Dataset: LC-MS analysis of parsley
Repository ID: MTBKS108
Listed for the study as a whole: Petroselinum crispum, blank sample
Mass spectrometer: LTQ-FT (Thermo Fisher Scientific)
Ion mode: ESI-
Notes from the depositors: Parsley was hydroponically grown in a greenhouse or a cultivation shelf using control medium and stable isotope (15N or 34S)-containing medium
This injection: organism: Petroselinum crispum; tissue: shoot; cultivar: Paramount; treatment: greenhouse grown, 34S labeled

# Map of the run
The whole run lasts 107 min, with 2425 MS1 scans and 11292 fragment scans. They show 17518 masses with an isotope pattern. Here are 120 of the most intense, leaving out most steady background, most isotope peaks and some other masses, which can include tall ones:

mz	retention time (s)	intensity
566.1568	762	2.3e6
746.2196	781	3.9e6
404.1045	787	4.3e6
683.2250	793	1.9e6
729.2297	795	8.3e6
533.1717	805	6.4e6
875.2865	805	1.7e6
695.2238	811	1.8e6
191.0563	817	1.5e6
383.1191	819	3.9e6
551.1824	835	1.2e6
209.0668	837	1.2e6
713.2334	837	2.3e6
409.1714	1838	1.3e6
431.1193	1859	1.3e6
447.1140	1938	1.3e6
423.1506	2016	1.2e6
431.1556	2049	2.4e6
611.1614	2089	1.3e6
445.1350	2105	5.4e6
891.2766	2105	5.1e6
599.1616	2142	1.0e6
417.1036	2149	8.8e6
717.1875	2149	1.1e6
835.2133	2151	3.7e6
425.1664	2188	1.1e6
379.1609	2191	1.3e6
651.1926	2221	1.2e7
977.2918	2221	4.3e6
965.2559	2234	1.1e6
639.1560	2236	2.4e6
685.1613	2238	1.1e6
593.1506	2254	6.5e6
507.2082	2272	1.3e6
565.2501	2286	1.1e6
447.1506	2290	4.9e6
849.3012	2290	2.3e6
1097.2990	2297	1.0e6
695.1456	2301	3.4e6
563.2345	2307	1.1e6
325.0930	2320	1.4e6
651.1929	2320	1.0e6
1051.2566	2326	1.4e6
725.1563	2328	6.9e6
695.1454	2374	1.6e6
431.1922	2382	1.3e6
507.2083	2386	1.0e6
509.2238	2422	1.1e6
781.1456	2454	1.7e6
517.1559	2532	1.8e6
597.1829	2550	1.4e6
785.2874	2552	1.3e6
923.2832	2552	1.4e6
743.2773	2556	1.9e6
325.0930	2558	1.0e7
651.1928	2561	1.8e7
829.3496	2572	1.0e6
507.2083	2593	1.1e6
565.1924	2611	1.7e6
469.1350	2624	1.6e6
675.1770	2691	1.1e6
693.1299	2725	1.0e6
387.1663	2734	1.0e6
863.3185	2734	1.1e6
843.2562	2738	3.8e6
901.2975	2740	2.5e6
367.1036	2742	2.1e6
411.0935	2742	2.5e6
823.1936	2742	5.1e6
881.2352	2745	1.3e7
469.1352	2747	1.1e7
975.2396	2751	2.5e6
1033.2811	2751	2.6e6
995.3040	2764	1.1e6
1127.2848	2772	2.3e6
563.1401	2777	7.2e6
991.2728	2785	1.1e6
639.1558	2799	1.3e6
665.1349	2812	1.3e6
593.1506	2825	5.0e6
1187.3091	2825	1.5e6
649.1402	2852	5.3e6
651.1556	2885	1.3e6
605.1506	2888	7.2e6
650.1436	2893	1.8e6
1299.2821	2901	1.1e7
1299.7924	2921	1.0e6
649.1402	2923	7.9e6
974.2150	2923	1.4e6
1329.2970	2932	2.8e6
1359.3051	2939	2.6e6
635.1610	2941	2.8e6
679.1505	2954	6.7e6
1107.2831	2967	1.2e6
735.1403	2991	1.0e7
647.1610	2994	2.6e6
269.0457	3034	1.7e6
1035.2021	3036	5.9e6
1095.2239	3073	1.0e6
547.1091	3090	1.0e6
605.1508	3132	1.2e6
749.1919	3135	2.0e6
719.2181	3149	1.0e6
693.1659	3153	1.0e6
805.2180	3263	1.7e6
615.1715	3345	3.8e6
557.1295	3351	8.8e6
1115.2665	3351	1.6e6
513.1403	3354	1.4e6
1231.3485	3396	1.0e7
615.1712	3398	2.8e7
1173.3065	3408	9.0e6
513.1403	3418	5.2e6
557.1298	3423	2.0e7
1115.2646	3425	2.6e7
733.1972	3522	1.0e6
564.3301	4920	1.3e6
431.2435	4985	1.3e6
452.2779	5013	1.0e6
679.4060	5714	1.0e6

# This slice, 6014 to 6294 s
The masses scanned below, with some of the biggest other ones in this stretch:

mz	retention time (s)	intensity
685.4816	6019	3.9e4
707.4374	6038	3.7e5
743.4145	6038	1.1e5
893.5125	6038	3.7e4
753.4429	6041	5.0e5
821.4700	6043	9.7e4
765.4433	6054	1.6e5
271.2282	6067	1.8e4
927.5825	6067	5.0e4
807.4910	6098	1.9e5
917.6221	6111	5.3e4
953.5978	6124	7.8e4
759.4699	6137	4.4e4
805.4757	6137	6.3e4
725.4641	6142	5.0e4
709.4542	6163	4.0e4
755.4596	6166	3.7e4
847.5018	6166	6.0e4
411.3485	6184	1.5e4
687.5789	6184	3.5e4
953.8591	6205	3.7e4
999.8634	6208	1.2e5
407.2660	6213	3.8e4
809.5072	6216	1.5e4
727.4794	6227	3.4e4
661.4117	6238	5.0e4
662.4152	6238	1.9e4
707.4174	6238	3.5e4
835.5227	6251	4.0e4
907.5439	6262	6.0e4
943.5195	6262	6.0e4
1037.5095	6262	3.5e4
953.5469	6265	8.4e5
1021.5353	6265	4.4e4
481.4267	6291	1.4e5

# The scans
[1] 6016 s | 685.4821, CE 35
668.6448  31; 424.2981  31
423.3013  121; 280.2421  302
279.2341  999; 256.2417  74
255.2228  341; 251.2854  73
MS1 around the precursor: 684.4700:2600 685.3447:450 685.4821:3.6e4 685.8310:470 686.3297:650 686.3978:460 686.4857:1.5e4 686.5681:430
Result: C38H70O8P-; most likely C38H71O8P as [M-H]-. No structure assigned. (p = 0.93). Likely class: Glycerophospholipids.
Peaks:
- 279.2341: C18H31O2-

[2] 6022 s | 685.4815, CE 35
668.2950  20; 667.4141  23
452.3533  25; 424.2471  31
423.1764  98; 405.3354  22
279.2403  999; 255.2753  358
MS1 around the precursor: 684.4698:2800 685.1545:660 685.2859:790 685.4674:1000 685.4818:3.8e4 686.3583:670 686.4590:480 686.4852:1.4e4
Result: Composition C38H70O8P-; not identified further. This scan alone may not settle the call. Much of the strong signal is not assigned to this ion.

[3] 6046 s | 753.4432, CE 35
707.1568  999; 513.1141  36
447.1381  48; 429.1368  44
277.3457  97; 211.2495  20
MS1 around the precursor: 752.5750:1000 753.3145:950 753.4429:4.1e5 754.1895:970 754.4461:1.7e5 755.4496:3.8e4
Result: Best ion formula, uncertain: C40H65O13-. This scan alone may not settle the call. Much of the strong signal is not assigned to this ion.

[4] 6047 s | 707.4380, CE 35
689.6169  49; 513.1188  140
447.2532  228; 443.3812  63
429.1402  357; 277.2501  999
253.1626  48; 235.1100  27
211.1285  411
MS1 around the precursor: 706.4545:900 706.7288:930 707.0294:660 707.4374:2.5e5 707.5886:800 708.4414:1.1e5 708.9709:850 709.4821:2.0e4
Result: Elutes with scan 3, and the two masses fit one molecule, C39H64O11, as [M+HCOO]- there and [M-H]- here. That would make the ion C39H63O11-.

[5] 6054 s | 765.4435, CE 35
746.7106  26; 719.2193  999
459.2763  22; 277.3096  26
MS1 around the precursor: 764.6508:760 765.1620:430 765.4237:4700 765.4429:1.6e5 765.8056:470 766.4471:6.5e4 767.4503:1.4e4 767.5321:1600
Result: Best ion formula, uncertain: C41H65O13-. This scan alone may not settle the call. Much of the strong signal is not assigned to this ion.

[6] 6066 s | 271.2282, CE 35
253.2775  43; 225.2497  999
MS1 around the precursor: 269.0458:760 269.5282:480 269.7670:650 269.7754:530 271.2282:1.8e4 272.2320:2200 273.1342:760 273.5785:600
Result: Best ion formula, uncertain: C16H31O3-. Much of the strong signal is not assigned to this ion.

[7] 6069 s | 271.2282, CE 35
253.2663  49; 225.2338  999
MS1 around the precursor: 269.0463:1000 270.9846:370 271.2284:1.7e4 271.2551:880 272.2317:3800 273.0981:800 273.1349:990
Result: Composition C16H31O3-; not identified further. This scan alone may not settle the call. Much of the strong signal is not assigned to this ion.

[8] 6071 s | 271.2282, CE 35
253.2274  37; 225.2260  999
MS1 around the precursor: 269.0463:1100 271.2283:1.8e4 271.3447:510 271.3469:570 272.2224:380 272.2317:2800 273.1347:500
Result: Composition C16H31O3-; not identified further. This scan alone may not settle the call.

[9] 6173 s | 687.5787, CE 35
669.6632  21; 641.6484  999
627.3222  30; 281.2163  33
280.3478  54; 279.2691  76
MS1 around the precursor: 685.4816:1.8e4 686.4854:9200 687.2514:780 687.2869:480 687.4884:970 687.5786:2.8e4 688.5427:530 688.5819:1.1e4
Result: Best ion formula, uncertain: C40H79O8-. This scan alone may not settle the call. Much of the strong signal is not assigned to this ion.

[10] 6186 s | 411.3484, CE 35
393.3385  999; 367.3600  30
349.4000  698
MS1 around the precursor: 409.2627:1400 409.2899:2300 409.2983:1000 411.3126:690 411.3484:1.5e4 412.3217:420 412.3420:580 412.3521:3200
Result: Composition C25H47O4-; not identified further. (p = 0.96). Likely class: Fatty Acyls.
Peaks:
- 393.3385: C25H45O3-

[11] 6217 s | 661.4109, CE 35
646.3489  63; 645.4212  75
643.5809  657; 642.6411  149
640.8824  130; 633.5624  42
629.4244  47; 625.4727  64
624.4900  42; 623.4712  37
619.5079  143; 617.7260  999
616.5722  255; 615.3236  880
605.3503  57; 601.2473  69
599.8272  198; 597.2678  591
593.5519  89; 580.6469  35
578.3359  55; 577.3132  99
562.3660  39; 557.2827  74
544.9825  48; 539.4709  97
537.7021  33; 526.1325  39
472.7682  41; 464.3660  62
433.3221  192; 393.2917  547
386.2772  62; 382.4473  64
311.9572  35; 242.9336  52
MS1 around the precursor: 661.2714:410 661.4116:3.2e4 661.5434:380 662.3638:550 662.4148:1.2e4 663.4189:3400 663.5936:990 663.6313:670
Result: Best ion formula, uncertain: C41H57O7-. This scan alone may not settle the call. Much of the strong signal is not assigned to this ion.

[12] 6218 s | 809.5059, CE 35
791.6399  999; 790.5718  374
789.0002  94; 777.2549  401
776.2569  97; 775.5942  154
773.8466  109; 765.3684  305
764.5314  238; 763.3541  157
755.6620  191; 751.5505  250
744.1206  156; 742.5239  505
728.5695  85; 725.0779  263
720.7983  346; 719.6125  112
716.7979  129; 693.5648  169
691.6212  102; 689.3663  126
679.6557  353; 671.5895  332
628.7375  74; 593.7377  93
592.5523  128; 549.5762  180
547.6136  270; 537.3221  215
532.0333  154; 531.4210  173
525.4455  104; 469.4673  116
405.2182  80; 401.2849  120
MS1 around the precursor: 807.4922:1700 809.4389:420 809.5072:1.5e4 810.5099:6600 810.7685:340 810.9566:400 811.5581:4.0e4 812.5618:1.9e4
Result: Best ion formula, uncertain: C44H73O13-. This scan alone may not settle the call. Much of the strong signal is not assigned to this ion.

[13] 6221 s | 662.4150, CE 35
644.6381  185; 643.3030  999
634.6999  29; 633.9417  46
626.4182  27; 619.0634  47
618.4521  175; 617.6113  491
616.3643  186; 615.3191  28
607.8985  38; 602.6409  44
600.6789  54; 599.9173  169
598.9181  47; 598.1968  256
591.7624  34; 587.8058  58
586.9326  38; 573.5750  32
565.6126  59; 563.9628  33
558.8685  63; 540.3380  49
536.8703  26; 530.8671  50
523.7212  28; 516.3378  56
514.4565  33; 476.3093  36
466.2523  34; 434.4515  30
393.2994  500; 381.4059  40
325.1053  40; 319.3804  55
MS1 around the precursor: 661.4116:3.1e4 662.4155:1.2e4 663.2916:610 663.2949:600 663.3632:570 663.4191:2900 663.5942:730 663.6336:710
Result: Best ion formula, uncertain: C41H57O7-. The selected precursor is its M+1 isotope peak.

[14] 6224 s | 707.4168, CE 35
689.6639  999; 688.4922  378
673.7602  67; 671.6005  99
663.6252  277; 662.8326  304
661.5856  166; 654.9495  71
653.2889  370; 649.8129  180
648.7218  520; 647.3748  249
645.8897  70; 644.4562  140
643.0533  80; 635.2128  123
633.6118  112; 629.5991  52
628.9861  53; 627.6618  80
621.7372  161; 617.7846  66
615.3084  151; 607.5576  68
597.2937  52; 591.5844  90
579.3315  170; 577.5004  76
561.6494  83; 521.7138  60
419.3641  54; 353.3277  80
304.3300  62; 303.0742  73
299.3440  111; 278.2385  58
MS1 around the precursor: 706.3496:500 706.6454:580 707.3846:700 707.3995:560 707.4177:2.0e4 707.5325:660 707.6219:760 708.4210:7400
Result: Best ion formula, uncertain: C42H59O9-. Another ion of the same compound would help confirm this. Much of the strong signal is not assigned to this ion.

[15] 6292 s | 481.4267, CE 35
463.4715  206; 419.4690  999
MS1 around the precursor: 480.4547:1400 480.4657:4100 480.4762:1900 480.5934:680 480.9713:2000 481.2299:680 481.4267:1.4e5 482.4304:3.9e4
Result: Best ion formula, uncertain: C30H57O4-. This scan alone may not settle the call. Much of the strong signal is not assigned to this ion.

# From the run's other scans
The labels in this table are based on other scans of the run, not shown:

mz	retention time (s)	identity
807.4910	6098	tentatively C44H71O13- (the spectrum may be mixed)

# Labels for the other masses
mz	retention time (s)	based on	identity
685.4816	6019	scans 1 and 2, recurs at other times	probably C38H71O8P [M-H]- (perhaps background, or a peak's tail)
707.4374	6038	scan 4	tentatively C39H63O11- (the spectrum may be mixed), which with 753.4429 and 743.4145 fits [M-H]- of C39H64O11
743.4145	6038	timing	probably [M+Cl]- of the molecule that gives 707.4374 (tentatively C39H64O11)
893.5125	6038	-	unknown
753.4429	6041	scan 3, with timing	probably [M+HCOO]- of the molecule that gives 707.4374 (tentatively C39H64O11)
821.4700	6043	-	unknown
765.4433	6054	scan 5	tentatively C41H65O13- (the spectrum may be mixed)
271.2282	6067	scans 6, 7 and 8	tentatively C16H31O3- (the spectrum may be mixed)
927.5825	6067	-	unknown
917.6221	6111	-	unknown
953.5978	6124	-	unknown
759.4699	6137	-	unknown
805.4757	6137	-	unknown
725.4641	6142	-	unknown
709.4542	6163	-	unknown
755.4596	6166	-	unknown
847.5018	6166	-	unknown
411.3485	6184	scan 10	C25H47O4-
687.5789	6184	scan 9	tentatively C40H79O8- (the spectrum may be mixed)
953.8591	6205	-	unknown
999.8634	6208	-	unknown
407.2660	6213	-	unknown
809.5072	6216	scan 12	tentatively C44H73O13- (the spectrum may be mixed)
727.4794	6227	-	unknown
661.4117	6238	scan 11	tentatively C41H57O7- (the spectrum may be mixed)
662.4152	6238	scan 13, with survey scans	probably an isotope peak of 661.4117
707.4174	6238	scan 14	tentatively C42H59O9- (the spectrum may be mixed)
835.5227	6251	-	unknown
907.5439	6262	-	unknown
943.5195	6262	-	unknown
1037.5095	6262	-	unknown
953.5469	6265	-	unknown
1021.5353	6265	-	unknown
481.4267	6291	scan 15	tentatively C30H57O4- (the spectrum may be mixed)

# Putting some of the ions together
- At 6038 s, 3 masses probably come from one molecule, C39H64O11: 707.4374 [M-H]-, 753.4429 [M+HCOO]- and 743.4145 [M+Cl]-.